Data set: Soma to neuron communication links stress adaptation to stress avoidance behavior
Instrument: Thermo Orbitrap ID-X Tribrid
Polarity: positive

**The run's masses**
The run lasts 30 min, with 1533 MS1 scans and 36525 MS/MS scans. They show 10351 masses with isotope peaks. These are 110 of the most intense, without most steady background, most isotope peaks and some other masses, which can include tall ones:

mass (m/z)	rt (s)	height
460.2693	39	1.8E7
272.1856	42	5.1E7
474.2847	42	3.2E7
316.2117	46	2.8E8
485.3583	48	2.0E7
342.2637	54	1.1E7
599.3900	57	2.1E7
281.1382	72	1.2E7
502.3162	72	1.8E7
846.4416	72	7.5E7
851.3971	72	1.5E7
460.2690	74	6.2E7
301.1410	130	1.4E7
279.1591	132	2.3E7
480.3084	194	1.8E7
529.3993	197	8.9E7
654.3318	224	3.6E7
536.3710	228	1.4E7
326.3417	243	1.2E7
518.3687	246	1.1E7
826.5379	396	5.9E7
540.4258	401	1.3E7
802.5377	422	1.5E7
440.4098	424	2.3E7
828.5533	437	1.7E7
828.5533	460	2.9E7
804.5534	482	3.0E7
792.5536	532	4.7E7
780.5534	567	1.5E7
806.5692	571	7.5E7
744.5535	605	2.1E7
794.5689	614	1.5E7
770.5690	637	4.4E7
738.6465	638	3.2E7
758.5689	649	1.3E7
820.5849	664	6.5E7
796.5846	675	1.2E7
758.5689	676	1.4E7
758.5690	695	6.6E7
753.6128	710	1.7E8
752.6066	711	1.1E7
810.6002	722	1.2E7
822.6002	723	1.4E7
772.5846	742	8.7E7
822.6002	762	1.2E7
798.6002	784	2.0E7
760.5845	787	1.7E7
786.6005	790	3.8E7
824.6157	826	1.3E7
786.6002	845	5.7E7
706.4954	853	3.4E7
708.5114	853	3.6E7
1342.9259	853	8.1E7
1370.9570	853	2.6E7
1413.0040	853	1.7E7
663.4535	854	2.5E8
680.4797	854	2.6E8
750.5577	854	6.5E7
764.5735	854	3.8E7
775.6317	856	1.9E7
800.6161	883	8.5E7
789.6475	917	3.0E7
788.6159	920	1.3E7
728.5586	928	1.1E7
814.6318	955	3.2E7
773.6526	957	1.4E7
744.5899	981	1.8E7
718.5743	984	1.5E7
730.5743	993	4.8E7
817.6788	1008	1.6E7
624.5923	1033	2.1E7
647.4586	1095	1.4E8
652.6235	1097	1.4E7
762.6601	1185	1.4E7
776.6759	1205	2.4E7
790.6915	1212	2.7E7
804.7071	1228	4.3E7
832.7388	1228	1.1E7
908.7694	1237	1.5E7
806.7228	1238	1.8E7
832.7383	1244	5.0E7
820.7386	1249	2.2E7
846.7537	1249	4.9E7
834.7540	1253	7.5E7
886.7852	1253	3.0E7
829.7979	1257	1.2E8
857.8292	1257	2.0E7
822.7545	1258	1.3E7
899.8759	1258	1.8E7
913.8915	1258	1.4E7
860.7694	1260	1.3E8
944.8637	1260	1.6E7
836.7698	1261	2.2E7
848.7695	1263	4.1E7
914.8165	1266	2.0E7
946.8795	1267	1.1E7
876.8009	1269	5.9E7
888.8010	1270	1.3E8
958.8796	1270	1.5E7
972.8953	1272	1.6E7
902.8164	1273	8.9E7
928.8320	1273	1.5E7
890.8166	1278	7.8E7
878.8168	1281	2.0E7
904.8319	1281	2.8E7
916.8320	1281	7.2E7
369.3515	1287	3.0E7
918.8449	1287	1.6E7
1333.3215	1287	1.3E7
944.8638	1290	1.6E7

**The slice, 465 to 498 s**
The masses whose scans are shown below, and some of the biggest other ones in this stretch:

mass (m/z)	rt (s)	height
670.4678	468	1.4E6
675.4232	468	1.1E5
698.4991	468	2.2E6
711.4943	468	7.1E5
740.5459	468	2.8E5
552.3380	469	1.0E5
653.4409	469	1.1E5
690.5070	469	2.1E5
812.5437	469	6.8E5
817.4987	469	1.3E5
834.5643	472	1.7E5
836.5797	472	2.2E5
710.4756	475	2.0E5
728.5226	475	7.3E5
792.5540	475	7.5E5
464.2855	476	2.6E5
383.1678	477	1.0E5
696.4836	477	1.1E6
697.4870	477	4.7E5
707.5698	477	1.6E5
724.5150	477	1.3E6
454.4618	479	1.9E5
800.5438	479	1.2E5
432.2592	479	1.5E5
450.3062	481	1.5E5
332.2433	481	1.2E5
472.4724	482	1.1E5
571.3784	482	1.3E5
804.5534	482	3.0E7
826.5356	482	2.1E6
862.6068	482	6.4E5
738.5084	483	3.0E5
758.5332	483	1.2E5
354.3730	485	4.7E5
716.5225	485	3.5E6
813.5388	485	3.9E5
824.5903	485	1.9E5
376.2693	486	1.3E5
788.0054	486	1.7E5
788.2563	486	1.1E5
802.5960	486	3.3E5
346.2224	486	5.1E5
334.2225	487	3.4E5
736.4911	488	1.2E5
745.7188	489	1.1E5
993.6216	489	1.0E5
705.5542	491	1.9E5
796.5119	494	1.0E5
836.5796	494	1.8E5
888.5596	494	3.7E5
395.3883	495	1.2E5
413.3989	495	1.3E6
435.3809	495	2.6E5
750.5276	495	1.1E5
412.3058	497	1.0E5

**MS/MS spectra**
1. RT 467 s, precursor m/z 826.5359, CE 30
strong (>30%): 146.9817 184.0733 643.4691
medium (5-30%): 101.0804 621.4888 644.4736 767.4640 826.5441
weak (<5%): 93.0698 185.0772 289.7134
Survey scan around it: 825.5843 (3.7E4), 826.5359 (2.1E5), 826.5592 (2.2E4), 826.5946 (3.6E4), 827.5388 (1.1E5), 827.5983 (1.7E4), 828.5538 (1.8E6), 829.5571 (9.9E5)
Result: Ion formula C46H78NNaO8P+; adduct and structure open. (p = 0.99). Class: Glycerophospholipids.
Fragment ions: 93.0698 C7H9+; 146.9817 C2H5NaO4P+; 826.5441 precursor

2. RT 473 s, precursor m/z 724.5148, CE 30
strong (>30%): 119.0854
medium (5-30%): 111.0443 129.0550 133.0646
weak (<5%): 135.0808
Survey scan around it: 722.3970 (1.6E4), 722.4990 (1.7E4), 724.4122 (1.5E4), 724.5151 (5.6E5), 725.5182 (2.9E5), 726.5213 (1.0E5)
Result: Low-mass fragments fit 119.0854 C9H11+, 111.0443 C6H7O2+. Formula: undetermined. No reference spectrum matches.

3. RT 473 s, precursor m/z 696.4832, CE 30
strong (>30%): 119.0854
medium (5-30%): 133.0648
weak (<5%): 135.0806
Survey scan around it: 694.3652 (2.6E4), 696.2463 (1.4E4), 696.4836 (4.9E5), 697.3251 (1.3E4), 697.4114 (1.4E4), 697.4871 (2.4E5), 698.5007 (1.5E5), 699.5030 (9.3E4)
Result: Tentative formulas, best first: C42H66NO7+ 0.84. Top candidate: [M+H]+ of C42H65NO7. If C42H66NO7+: fragment formulas: 133.0648 C9H9O+, 119.0854 C9H11+. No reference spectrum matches.

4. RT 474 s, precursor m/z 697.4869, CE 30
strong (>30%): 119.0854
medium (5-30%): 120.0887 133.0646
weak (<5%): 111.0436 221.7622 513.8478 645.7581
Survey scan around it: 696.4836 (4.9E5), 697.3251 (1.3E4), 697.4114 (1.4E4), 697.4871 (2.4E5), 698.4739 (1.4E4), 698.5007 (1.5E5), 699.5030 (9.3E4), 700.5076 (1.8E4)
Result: Low-mass fragments fit 119.0854 C9H11+. Tentative formulas, best first: C39H69O10+ 0.12. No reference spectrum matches.

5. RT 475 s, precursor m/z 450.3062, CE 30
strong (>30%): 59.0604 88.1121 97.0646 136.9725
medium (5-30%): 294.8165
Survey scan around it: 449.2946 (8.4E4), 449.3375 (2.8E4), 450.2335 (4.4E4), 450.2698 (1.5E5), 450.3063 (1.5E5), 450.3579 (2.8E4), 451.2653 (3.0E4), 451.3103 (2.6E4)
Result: Tentative composition C22H44NO8+. Another ion of the same compound would help confirm this. (p = 0.67) The spectrum may be mixed.
Fragment ions: 88.1121 C5H14N+; 97.0646 C6H9O+

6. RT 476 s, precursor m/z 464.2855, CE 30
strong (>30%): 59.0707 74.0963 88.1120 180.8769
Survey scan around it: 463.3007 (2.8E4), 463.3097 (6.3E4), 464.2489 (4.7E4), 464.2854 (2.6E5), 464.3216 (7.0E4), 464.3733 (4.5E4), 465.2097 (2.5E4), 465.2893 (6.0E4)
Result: Tentative composition C22H42NO9+. Another ion of the same compound would help confirm this. (p = 0.87).
Fragment ions: 74.0963 C4H12N+; 88.1120 C5H14N+

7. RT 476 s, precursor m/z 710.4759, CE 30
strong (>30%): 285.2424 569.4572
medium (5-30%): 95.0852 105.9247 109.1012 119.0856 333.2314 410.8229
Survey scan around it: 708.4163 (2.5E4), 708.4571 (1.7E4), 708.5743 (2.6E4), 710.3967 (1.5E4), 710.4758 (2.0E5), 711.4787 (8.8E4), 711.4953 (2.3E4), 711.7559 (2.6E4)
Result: Fragments are those of a phosphatidylethanolamine. Mass fits PE 34:5, C39H68NO8P, as [M+H]+.
Fragment ions: 95.0852 C7H11+; 109.1012 C8H13+; 119.0856 C9H11+; 285.2424 C17H33O3+; 569.4572 C37H61O4+

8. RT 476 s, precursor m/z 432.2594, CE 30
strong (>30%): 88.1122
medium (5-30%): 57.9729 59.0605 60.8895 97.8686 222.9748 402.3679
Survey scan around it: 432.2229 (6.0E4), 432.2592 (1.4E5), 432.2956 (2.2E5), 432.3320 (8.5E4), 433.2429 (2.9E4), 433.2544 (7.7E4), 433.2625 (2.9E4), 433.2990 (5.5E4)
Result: Low-mass fragments fit 88.1122 C5H14N+, 59.0605 C2H7N2+. Formula: undetermined. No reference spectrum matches. The spectrum may be mixed.

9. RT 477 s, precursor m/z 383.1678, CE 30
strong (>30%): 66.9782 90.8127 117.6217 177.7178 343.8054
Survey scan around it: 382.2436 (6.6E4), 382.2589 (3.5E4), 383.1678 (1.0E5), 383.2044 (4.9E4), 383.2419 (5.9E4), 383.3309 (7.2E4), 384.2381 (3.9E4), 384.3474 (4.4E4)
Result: Tentative composition C17H28NaO8+. Another ion of the same compound would help confirm this. The spectrum may be mixed.

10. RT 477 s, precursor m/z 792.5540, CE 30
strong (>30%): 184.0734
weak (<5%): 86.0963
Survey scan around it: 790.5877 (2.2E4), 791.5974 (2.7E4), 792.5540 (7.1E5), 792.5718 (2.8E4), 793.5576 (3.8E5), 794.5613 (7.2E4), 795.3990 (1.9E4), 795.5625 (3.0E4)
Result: Tentative composition C45H79NO8P+.
Fragment ions: 184.0734 C5H15NO4P+

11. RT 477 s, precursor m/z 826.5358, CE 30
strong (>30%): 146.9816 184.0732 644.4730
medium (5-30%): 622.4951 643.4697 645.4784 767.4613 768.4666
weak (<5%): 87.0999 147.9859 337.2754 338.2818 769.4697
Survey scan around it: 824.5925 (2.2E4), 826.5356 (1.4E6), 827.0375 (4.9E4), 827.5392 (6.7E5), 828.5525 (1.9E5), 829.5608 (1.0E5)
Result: Lipid PC 38:7 (C46H78NO8P, [M+Na]+); chains and positions are not fixed. Another ion of the same compound would help confirm this. (p = 0.93).
Fragment ions: 146.9816 C2H5NaO4P+; 767.4613 C43H69NaO8P+

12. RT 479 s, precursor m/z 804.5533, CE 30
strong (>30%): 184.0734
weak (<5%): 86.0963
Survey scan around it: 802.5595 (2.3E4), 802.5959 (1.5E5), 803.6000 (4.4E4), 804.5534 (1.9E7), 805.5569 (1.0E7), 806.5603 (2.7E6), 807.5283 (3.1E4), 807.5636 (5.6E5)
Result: Appears at about the same time as scan 11, and together they fit one molecule, C46H78NO8P, as [M+Na]+ there and [M+H]+ here. Lipid PC 38:7 (C46H78NO8P, [M+H]+); chains and positions are not fixed. (p = 1.00).
Fragment ions: 184.0734 C5H15NO4P+

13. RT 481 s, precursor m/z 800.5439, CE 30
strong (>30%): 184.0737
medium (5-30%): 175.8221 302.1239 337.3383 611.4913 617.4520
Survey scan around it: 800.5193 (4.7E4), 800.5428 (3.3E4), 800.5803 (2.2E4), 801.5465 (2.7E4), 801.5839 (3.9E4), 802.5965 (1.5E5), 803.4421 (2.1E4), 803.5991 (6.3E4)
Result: Tentative composition C43H79NO10P+. The spectrum may be mixed.
Fragment ions: 184.0737 C5H15NO4P+; 302.1239 C13H20NO7+; 611.4913 C39H65NO4+•; 617.4520 C34H66O7P+

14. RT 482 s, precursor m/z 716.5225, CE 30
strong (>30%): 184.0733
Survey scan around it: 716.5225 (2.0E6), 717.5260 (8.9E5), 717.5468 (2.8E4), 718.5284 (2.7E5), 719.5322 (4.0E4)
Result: Likely formula C39H74NO8P ([M+H]+, ion C39H75NO8P+). (p = 0.97).
Fragment ions: 184.0733 C5H15NO4P+

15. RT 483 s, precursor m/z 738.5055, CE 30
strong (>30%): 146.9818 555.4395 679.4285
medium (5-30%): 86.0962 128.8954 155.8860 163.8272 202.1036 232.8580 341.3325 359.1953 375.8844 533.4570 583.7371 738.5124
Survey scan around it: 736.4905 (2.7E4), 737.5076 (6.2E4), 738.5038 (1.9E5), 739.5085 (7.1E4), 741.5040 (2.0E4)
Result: Tentative composition C39H74NNaO8P+.
Fragment ions: 86.0962 C5H12N+; 146.9818 C2H5NaO4P+; 359.1953 C16H33NaO5P+; 533.4570 C34H61O4+; 555.4395 C36H59O4+; 679.4285 C36H65NaO8P+

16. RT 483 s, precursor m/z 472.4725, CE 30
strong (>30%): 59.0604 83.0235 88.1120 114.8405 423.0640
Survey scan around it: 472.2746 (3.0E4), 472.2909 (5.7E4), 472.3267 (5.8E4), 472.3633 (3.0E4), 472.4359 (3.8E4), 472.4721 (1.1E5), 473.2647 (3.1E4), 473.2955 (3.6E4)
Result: Tentative composition C29H62NO3+. Another ion of the same compound would help confirm this. Some main peaks are unassigned, so the spectrum may be mixed. The spectrum may be mixed.

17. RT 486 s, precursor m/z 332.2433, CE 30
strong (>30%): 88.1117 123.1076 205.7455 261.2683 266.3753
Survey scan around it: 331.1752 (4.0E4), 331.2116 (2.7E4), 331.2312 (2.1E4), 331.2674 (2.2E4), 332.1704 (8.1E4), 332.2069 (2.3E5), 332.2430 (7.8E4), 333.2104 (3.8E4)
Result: Tentative composition C17H34NO5+. A better scan would help confirm this. Some main peaks are unassigned, so the spectrum may be mixed. The spectrum may be mixed.

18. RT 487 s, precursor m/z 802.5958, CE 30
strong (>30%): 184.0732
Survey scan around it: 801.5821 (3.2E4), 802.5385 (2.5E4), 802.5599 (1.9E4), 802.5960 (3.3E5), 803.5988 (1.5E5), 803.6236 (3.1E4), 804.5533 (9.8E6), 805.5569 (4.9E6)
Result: Lipid PC 36:2;O (C44H84NO9P, [M+H]+); chains and positions are not fixed. (p = 0.91).
Fragment ions: 184.0732 C5H15NO4P+

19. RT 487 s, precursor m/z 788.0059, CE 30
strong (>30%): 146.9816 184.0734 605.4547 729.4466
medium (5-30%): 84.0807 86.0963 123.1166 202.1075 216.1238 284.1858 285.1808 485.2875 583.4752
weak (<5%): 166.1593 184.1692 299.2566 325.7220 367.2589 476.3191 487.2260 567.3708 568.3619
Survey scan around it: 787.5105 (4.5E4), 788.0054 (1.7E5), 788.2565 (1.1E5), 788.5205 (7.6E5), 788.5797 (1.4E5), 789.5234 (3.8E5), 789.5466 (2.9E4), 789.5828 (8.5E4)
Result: Low-mass fragments fit 123.1166 C9H15+, 86.0963 C5H12N+, 84.0807 C5H10N+. Formula: undetermined. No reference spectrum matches. The spectrum may be mixed.

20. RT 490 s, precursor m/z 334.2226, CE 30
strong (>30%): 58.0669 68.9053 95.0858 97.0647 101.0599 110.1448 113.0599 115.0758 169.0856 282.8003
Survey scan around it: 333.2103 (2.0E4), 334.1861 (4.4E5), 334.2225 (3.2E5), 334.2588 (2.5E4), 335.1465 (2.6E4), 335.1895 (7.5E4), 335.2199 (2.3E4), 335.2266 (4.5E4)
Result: Ion formula C16H32NO6+; adduct and structure open. (p = 0.96).
Fragment ions: 95.0858 C7H11+; 97.0647 C6H9O+; 101.0599 C5H9O2+; 113.0599 C6H9O2+; 115.0758 C6H11O2+; 169.0856 C9H13O3+

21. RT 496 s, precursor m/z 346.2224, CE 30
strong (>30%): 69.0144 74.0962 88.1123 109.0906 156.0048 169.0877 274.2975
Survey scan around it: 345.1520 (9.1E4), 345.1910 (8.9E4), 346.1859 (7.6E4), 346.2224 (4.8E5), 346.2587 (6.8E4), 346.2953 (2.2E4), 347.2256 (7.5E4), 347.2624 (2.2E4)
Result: Tentative composition C17H32NO6+. A better scan would help confirm this. (p = 0.86).
Fragment ions: 74.0962 C4H12N+; 88.1123 C5H14N+; 156.0048 C6H4O5+•; 169.0877 C12H11N+•

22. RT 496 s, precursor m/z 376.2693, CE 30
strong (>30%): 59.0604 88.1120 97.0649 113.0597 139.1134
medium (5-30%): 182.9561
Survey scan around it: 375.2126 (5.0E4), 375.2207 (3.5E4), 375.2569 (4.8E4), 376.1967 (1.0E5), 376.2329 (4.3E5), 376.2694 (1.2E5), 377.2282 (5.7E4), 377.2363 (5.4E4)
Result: Tentative composition C19H38NO6+. A better scan would help confirm this. (p = 0.89) The spectrum may be mixed.
Fragment ions: 88.1120 C5H14N+; 97.0649 C6H9O+; 113.0597 C6H9O2+

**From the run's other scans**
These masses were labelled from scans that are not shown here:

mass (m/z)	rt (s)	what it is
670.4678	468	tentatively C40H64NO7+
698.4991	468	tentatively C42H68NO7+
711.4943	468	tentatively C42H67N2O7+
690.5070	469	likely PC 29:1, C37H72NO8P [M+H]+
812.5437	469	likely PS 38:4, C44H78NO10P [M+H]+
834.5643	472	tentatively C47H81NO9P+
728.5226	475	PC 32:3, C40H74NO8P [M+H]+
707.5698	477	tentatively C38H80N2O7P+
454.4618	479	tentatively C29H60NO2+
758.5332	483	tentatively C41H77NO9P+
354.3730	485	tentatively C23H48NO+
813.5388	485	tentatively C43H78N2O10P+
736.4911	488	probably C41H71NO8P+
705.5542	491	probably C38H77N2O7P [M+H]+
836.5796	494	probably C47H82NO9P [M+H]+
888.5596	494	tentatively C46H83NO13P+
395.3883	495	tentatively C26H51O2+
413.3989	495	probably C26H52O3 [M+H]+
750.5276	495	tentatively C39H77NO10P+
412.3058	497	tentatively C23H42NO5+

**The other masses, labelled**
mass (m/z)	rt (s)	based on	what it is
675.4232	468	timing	probably [M+Na]+ of the molecule that gives 670.4678 (tentatively C40H60O7)
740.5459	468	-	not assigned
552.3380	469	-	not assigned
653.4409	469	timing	probably [M+H]+ of the molecule that gives 670.4678 (tentatively C40H60O7)
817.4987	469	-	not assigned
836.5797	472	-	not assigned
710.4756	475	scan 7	PE 34:5, C39H68NO8P [M+H]+
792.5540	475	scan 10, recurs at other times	tentatively C45H79NO8P+ (perhaps background, or a peak's tail)
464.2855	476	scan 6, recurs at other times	tentatively C22H42NO9+ (perhaps background, or a peak's tail)
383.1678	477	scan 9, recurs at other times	tentatively C17H28NaO8+ (the spectrum may be mixed) (perhaps background, or a peak's tail)
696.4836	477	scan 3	not assigned
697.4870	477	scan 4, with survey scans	probably an isotope peak of 696.4836
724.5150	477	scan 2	not assigned
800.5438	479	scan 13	tentatively C43H79NO10P+ (the spectrum may be mixed)
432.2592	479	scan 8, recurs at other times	not assigned (perhaps background, or a peak's tail)
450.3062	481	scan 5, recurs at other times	tentatively C22H44NO8+ (the spectrum may be mixed) (perhaps background, or a peak's tail)
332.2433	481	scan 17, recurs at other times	tentatively C17H34NO5+ (the spectrum may be mixed) (perhaps background, or a peak's tail)
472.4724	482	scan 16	tentatively C29H62NO3+ (the spectrum may be mixed)
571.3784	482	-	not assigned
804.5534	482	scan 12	PC 38:7, C46H78NO8P [M+H]+
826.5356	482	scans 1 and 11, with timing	probably [M+Na]+ of the molecule that gives 804.5534 (PC 38:7)
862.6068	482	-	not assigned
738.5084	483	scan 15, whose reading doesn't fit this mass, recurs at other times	not assigned (perhaps background, or a peak's tail)
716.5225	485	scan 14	probably C39H74NO8P [M+H]+
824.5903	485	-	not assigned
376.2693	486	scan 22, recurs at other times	tentatively C19H38NO6+ (the spectrum may be mixed) (perhaps background, or a peak's tail)
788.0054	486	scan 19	not assigned
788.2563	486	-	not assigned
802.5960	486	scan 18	PC 36:2;O, C44H84NO9P [M+H]+
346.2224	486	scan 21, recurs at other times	tentatively C17H32NO6+ (perhaps background, or a peak's tail)
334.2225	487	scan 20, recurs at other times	C16H32NO6+ (perhaps background, or a peak's tail)
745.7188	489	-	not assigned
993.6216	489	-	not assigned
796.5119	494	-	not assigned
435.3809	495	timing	probably [M+Na]+ of the molecule that gives 413.3989 (C26H52O3)

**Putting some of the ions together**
- At 468 s, 3 masses probably come from one molecule, C40H60O7: 670.4678 [M+NH4]+, 653.4409 [M+H]+ and 675.4232 [M+Na]+.
- At 482 s, 2 masses probably come from one molecule, PC 38:7 (C46H78NO8P): 804.5534 [M+H]+ and 826.5356 [M+Na]+.
- At 495 s, 2 masses probably come from one molecule, C26H52O3: 413.3989 [M+H]+ and 435.3809 [M+Na]+.